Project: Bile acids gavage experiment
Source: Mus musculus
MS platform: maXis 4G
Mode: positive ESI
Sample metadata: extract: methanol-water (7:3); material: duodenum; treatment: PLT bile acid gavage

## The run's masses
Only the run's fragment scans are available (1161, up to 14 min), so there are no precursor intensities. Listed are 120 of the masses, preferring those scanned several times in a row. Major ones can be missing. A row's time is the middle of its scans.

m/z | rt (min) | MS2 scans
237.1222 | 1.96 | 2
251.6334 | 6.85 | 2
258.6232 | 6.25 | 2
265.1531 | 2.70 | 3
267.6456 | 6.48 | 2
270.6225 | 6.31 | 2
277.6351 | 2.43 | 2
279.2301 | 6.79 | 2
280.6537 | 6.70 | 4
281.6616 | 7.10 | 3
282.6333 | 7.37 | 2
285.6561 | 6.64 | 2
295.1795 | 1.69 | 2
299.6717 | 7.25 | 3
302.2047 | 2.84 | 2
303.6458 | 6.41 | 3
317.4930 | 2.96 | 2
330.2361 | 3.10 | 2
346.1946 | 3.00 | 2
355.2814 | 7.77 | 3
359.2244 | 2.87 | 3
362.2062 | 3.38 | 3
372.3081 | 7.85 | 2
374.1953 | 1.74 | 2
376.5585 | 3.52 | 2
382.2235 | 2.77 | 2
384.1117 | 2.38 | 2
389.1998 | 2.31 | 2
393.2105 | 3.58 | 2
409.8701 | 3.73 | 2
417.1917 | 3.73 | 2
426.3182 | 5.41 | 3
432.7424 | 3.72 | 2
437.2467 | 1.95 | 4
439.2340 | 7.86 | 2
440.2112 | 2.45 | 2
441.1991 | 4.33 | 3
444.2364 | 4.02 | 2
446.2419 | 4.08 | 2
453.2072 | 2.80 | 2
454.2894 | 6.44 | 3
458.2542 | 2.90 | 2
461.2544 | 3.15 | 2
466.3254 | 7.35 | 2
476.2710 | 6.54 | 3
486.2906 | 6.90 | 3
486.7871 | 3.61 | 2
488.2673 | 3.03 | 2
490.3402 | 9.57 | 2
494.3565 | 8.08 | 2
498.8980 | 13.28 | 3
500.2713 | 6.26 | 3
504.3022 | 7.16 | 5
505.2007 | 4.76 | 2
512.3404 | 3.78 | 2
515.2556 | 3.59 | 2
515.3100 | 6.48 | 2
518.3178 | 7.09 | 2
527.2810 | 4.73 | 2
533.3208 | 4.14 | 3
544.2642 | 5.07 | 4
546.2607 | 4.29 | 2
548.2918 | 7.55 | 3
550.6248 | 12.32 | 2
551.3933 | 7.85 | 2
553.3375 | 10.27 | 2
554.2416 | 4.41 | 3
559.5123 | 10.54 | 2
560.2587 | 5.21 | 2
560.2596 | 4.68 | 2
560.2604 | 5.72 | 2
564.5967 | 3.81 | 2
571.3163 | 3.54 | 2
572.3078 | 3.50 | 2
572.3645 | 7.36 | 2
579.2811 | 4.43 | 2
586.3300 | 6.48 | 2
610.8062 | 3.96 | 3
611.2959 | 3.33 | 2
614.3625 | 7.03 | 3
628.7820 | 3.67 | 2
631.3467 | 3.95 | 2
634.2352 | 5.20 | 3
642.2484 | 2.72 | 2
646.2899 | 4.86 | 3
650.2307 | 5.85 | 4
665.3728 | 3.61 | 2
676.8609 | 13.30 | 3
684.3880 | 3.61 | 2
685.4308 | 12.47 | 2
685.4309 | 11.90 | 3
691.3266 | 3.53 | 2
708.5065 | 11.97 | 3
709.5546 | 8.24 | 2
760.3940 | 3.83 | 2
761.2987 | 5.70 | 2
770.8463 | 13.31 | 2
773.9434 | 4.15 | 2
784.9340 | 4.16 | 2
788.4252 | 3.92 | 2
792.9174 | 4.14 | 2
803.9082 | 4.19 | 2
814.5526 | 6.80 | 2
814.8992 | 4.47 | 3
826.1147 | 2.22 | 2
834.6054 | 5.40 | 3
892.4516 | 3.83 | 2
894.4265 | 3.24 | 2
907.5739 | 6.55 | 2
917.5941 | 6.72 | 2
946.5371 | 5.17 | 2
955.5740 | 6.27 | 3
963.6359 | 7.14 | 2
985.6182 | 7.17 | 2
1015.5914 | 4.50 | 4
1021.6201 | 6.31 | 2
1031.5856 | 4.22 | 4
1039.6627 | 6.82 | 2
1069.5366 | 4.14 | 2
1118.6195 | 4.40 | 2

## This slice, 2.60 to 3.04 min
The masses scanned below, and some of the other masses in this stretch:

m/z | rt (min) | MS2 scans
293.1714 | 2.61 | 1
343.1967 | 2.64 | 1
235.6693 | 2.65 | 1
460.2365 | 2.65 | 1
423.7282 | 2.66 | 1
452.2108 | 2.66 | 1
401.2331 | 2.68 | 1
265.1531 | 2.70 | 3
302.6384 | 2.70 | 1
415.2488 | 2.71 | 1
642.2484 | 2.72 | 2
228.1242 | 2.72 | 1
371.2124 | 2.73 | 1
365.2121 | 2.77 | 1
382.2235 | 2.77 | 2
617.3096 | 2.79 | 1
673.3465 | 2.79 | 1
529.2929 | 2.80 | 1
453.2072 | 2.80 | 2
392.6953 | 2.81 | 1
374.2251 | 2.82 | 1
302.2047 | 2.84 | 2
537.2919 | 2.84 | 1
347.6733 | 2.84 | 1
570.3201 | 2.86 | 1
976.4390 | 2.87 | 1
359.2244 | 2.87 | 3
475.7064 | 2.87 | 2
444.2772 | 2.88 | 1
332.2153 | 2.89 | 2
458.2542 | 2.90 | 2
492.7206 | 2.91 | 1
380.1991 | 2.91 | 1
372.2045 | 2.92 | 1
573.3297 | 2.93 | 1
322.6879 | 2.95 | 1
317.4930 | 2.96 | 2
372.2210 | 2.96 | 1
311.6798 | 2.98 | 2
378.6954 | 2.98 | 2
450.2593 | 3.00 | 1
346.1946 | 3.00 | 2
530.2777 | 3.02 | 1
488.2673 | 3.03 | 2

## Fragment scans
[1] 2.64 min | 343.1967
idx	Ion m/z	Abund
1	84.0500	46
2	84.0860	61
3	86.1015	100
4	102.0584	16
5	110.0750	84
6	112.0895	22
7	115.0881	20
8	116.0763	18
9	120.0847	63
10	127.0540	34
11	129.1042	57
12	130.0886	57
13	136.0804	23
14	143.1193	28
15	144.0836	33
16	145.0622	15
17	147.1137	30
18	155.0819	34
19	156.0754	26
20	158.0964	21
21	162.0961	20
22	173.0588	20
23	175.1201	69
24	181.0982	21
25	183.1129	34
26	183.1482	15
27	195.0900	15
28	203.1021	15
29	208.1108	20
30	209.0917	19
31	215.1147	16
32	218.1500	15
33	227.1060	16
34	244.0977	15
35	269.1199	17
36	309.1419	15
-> Fragments with one fitting formula: 158.0964 C11H12N+, 127.0540 C10H7+.

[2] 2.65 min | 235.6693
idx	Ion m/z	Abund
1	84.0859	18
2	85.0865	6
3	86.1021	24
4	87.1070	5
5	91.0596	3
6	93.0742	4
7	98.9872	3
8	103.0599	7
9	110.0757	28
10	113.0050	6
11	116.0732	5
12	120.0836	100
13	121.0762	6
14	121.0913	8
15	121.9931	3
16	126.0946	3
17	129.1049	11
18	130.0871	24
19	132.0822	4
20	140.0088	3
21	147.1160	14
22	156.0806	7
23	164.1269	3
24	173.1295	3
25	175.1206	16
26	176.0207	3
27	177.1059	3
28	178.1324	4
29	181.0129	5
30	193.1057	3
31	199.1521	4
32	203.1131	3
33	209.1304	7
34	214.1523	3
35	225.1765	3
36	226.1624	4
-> Unknown.

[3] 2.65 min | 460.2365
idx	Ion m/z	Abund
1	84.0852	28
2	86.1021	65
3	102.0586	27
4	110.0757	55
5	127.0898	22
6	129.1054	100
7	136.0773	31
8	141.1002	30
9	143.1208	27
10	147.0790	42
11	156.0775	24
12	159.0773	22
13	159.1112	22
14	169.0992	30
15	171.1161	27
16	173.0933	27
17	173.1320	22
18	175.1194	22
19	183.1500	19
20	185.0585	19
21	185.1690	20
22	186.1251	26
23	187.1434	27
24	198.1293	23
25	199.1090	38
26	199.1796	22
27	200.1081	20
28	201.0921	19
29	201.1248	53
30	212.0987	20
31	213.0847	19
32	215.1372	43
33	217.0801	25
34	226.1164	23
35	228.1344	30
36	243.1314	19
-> Tentative composition C19H34N5O8+. This scan alone may not settle the call. Confidence 0.74.
Fragment ions: 243.1314 C9H17N5O3+•; 228.1344 C10H18N3O3+; 217.0801 C6H11N5O4+•; 201.0921 C13H13O2+; 200.1081 C13H14NO+; 199.1796 C11H23N2O+; 187.1434 C9H19N2O2+; 185.0585 C10H7N3O+•; 183.1500 C10H19N2O+; 175.1194 C6H15N4O2+; 173.1320 C13H17+; 171.1161 C13H15+; 159.0773 C6H11N2O3+; 156.0775 C6H10N3O2+; 147.0790 C8H9N3+•

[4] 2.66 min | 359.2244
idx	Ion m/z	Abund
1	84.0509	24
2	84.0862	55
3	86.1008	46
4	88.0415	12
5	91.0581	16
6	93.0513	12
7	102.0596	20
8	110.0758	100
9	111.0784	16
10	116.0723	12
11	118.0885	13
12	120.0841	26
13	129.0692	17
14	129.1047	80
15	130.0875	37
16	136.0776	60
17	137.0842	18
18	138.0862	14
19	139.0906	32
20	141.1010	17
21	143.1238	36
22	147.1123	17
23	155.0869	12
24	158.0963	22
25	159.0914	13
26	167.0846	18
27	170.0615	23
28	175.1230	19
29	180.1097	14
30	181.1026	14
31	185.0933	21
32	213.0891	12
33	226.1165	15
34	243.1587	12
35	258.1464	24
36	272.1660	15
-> Fragments with one fitting formula: 159.0914 C10H11N2+, 158.0963 C11H12N+, 147.1123 C6H15N2O2+, 129.0692 C10H9+.

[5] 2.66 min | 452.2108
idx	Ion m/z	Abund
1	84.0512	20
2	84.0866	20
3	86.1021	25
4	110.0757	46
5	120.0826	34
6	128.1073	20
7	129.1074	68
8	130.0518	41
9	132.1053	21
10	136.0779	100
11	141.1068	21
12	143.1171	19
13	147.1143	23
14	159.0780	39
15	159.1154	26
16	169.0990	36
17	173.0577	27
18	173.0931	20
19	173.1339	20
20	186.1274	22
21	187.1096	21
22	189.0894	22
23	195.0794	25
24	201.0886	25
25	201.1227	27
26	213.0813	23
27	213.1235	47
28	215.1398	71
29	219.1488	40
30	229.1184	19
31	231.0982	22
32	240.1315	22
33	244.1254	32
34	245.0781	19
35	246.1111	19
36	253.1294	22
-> Neutral losses: C12H20O10 to 128.1073. Fragments with one fitting formula: 128.1073 C7H14NO+.

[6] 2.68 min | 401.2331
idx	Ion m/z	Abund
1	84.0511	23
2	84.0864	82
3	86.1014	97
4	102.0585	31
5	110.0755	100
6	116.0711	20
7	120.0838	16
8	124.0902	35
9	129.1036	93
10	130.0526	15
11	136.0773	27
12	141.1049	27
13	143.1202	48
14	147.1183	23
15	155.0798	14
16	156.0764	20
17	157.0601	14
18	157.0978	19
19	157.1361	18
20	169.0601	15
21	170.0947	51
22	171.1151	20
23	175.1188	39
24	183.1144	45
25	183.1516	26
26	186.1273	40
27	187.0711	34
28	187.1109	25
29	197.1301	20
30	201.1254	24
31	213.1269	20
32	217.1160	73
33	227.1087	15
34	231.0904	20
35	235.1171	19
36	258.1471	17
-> Fragments with one fitting formula: 169.0601 C7H9N2O3+, 157.0601 C6H9N2O3+, 156.0764 C6H10N3O2+, 116.0711 C5H10NO2+.

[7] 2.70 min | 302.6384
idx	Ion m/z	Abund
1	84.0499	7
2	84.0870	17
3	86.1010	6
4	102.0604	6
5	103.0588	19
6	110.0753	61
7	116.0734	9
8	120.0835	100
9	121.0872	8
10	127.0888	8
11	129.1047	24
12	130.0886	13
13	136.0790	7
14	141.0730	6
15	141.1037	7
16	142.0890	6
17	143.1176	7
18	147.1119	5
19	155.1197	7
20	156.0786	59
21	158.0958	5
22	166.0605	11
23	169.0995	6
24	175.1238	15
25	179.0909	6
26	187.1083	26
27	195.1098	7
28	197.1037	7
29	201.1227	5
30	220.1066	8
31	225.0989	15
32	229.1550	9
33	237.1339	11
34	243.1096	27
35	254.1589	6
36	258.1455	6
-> Unknown.

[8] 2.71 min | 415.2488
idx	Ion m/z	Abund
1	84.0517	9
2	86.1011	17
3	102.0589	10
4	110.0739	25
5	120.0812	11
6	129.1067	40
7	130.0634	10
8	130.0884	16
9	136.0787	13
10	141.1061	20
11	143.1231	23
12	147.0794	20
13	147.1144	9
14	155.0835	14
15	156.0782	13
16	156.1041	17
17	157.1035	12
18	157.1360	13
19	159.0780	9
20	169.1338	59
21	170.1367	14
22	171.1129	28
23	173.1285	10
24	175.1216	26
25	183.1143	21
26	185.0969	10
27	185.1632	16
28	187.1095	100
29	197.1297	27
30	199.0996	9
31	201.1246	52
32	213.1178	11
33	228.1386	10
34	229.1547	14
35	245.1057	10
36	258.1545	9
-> Fragments with one fitting formula: 169.1338 C9H17N2O+, 120.0812 C8H10N+.

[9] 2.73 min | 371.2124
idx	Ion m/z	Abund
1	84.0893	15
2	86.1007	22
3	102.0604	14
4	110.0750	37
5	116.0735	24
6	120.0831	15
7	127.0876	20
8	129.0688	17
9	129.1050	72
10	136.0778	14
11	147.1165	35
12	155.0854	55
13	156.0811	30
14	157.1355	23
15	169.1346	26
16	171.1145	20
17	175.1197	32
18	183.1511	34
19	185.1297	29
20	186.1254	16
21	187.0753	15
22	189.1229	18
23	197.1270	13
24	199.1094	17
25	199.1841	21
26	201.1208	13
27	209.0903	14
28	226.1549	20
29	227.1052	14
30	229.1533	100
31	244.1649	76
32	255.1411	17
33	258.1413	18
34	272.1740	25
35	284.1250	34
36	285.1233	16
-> Fragments with one fitting formula: 156.0811 C11H10N+, 155.0854 C12H11+, 147.1165 C11H15+.

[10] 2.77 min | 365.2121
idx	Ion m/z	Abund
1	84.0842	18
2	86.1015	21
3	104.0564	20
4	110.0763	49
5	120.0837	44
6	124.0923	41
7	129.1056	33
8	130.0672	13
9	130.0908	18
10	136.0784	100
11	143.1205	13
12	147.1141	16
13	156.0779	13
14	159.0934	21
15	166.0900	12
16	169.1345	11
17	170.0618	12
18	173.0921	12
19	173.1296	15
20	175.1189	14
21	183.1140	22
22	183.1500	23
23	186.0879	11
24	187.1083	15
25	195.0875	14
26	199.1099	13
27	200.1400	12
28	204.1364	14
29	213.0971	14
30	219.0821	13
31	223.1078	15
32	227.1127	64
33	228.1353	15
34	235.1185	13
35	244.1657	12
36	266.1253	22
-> Fragments with one fitting formula: 173.0921 C7H13N2O3+, 169.1345 C9H17N2O+.

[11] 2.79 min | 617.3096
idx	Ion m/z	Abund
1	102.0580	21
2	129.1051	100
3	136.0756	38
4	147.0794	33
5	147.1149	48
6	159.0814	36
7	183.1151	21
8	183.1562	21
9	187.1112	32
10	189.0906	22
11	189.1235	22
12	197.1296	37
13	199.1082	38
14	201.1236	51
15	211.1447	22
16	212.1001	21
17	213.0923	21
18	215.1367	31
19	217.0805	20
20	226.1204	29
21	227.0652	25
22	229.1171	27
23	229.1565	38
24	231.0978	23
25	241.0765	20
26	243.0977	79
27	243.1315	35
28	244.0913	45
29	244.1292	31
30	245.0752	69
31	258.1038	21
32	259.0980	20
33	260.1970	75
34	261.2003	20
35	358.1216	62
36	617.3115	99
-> Likely formula C26H44N6O11 ([M+H]+, ion C26H45N6O11+). This scan alone may not settle the call. Confidence 0.84.
Fragment ions: 617.3115 C26H45N6O11+ precursor; 358.1216 C9H20N5O10+; 260.1970 C12H26N3O3+; 244.1292 C10H18N3O4+; 243.1315 C9H17N5O3+•; 229.1565 C14H19N3+•; 217.0805 C6H11N5O4+•; 211.1447 C11H19N2O2+; 201.1236 C9H17N2O3+; 199.1082 C9H15N2O3+; 197.1296 C10H17N2O2+; 189.1235 C8H17N2O3+; 189.0906 C12H13O2+; 187.1112 C13H15O+; 159.0814 C11H11O+; 147.0794 C8H9N3+•; 136.0756 C8H10NO+

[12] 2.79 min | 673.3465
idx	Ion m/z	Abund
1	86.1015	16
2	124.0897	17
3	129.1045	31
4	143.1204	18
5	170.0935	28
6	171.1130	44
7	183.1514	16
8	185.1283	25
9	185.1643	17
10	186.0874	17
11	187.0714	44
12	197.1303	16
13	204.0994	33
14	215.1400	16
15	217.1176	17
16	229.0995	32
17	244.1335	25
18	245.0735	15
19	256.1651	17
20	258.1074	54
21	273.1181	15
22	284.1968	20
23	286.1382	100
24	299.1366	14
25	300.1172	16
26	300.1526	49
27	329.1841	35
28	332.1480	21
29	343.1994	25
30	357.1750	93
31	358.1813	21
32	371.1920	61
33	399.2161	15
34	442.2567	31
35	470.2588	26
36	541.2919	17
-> Likely formula C28H48N8O11 ([M+H]+, ion C28H49N8O11+). This scan alone may not settle the call. Confidence 0.83.
Fragment ions: 541.2919 C19H41N8O10+; 284.1968 C14H26N3O3+; 256.1651 C12H22N3O3+; 244.1335 C15H18NO2+; 217.1176 C9H17N2O4+; 215.1400 C10H19N2O3+; 204.0994 C8H10N7+; 187.0714 C7H11N2O4+; 186.0874 C7H12N3O3+; 185.1643 C10H21N2O+; 185.1283 C9H17N2O2+; 171.1130 C8H15N2O2+

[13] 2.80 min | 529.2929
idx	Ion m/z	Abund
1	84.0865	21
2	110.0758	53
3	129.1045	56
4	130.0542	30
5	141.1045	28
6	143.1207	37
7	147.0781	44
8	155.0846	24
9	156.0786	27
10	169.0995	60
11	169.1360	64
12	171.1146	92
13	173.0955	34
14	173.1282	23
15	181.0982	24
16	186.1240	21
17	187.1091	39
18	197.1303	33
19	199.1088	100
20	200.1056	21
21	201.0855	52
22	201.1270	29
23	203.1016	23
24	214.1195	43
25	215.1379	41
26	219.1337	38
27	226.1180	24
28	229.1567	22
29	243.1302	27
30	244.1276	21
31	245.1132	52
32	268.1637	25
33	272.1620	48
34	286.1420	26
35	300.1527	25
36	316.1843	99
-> Fragments with one fitting formula: 155.0846 C12H11+.

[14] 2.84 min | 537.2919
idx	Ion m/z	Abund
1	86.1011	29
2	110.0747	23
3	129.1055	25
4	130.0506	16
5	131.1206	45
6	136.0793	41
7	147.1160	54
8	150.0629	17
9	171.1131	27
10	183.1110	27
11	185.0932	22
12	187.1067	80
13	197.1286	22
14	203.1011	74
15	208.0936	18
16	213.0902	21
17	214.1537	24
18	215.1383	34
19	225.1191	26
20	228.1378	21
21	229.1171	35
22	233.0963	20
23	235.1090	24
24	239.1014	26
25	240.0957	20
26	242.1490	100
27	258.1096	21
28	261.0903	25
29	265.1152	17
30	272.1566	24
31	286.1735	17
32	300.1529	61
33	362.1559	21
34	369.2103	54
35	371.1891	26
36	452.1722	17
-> Fragments with one fitting formula: 147.1160 C11H15+, 130.0506 C5H8NO3+.

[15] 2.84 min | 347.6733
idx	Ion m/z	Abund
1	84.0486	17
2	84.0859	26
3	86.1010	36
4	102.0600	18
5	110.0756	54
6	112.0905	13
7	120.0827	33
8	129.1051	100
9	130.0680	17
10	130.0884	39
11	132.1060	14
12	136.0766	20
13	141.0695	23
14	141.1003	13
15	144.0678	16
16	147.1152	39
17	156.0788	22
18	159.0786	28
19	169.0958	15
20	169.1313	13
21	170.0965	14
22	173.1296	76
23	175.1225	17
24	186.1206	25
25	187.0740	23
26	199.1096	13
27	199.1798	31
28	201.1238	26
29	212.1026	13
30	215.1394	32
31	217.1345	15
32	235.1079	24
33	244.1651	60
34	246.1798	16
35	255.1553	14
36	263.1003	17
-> Fragments with one fitting formula: 141.0695 C11H9+, 136.0766 C8H10NO+. Often a marker: 136.0766 (tyrosine immonium); isomers are possible.

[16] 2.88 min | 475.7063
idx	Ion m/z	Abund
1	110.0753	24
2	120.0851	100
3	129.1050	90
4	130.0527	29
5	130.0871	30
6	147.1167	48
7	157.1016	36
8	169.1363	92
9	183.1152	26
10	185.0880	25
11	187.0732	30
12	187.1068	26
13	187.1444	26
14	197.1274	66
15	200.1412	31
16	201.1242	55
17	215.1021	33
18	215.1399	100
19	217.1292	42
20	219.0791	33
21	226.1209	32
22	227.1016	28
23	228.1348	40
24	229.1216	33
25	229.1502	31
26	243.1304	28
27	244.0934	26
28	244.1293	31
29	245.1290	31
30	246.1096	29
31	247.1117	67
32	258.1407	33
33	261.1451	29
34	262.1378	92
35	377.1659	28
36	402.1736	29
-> Fragments with one fitting formula: 157.1016 C12H13+, 147.1167 C11H15+, 130.0871 C6H12NO2+.

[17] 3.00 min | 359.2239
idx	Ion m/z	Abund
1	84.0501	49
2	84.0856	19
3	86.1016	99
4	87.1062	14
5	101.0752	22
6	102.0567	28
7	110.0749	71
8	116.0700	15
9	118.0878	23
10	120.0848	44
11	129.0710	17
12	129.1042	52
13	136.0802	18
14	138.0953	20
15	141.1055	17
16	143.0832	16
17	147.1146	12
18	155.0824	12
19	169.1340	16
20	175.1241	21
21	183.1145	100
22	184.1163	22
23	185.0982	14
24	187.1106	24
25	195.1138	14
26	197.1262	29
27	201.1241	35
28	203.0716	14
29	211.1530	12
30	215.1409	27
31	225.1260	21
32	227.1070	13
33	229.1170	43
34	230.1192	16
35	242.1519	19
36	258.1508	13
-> Fragments with one fitting formula: 116.0700 C5H10NO2+.

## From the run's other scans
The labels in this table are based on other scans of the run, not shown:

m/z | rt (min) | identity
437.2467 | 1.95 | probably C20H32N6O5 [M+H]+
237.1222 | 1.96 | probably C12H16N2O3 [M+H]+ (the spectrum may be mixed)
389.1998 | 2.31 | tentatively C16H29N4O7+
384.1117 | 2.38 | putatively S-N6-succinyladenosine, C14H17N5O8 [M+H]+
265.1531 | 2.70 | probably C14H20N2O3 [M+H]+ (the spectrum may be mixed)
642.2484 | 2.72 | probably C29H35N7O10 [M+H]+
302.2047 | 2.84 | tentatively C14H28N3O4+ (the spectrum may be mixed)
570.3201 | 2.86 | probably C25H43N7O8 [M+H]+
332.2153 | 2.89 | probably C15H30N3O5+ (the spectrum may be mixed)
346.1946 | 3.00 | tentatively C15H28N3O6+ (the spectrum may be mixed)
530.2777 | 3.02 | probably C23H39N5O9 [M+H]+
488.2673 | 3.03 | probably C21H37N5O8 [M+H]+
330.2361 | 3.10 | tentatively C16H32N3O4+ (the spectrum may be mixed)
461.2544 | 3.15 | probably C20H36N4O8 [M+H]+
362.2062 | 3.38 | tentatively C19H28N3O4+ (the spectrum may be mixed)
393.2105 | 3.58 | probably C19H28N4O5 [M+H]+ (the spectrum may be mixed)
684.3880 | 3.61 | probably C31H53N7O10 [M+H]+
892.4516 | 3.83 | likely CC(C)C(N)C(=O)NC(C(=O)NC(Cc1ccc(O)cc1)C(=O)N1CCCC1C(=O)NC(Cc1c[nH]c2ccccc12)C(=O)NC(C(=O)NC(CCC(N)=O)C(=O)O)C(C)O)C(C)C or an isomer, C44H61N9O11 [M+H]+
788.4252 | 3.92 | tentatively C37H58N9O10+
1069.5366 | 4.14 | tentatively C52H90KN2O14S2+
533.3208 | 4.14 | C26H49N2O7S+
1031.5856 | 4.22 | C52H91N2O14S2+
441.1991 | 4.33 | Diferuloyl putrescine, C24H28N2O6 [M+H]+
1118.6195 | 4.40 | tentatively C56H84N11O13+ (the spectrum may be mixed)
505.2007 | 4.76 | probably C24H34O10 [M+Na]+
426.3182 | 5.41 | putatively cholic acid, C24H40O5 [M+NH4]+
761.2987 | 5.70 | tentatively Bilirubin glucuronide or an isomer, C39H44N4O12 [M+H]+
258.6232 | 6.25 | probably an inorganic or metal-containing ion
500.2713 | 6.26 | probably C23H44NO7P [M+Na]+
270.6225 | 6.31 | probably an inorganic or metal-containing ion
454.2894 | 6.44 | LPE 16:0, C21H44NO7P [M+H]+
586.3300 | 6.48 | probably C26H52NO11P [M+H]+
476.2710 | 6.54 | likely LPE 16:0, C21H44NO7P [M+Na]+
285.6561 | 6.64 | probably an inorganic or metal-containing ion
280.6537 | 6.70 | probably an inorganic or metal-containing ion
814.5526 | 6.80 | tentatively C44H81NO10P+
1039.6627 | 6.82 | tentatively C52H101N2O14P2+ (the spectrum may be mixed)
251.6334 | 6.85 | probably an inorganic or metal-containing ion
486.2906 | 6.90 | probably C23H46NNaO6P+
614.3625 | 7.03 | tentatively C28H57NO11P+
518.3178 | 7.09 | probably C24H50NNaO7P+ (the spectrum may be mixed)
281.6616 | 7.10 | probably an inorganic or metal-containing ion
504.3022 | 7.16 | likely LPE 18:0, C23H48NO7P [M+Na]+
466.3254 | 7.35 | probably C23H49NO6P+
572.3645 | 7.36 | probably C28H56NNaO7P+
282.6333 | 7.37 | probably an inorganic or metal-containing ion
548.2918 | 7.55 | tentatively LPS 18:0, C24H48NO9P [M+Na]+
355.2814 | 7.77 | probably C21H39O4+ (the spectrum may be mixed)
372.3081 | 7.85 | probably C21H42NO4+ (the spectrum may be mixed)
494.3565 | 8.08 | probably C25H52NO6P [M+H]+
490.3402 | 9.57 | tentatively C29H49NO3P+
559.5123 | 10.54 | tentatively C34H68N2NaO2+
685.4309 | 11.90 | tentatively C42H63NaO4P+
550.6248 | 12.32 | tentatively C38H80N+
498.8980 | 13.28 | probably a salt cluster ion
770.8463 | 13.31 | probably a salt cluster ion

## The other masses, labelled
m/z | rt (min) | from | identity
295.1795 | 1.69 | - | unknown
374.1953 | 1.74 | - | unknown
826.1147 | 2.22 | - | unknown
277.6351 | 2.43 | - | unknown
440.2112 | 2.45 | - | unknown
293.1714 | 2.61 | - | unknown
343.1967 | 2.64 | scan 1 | unknown
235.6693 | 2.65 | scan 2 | unknown
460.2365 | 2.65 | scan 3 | tentatively C19H34N5O8+
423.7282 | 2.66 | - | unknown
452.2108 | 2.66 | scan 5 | unknown
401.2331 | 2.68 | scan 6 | unknown
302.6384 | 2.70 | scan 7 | unknown
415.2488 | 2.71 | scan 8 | unknown
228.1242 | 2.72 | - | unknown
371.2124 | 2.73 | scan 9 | unknown
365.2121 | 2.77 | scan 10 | unknown
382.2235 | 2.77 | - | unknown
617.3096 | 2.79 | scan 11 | probably C26H44N6O11 [M+H]+
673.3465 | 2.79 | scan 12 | probably C28H48N8O11 [M+H]+
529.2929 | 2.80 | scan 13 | unknown
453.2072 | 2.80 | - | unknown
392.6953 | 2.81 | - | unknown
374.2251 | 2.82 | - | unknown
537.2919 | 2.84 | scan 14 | unknown
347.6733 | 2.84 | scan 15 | unknown
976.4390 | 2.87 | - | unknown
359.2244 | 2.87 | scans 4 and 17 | unknown
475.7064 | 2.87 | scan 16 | unknown
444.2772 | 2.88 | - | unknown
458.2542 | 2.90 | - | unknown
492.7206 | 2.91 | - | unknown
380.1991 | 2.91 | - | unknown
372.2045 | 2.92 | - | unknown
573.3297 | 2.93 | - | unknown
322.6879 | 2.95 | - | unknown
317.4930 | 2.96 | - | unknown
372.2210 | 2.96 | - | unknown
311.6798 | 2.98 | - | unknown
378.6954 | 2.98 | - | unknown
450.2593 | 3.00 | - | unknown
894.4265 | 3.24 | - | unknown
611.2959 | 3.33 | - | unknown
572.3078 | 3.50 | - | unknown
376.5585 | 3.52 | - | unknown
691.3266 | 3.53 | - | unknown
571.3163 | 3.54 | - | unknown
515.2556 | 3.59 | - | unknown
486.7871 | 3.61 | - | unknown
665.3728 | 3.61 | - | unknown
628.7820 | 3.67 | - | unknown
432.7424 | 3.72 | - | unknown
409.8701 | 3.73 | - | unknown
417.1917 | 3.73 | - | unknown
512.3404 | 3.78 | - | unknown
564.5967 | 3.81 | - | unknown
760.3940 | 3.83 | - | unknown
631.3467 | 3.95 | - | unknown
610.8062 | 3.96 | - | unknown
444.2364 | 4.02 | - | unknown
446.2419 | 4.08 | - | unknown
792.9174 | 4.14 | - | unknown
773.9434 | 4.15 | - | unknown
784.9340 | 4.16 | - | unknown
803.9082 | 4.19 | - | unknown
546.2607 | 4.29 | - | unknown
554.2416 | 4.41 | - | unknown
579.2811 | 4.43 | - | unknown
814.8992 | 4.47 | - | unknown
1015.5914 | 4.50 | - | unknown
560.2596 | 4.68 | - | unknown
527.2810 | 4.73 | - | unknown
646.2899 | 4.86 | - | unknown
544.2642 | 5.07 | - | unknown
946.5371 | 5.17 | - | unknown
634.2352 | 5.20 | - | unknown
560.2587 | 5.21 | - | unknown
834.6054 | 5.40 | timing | probably [2M+NH4]+ of the molecule that gives 426.3182 (putatively cholic acid)
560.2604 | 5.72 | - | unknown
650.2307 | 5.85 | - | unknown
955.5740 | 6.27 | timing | probably [2M+H]+ of the molecule that gives 500.2713 (C23H44NO7P)
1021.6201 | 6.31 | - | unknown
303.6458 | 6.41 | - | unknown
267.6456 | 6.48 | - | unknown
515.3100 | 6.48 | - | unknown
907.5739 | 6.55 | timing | probably [2M+H]+ of the molecule that gives 476.2710 (likely LPE 16:0)
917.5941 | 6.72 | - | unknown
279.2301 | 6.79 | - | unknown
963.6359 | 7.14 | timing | probably [2M+H]+ of the molecule that gives 504.3022 (likely LPE 18:0)
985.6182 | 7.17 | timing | probably [2M+Na]+ of the molecule that gives 504.3022 (likely LPE 18:0)
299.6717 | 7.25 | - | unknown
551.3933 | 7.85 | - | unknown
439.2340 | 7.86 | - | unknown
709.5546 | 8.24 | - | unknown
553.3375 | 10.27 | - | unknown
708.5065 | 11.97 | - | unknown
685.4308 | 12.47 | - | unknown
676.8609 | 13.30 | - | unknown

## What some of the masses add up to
- At 5.41 min, 2 masses probably come from one molecule, putatively cholic acid (C24H40O5): 426.3182 [M+NH4]+ and 834.6054 [2M+NH4]+.
- At 6.26 min, 2 masses probably come from one molecule, C23H44NO7P: 500.2713 [M+Na]+ and 955.5740 [2M+H]+.
- At 6.54 min, 2 masses probably come from one molecule, likely LPE 16:0 (C21H44NO7P): 476.2710 [M+Na]+ and 907.5739 [2M+H]+.
- At 7.16 min, 3 masses probably come from one molecule, likely LPE 18:0 (C23H48NO7P): 504.3022 [M+Na]+, 963.6359 [2M+H]+ and 985.6182 [2M+Na]+.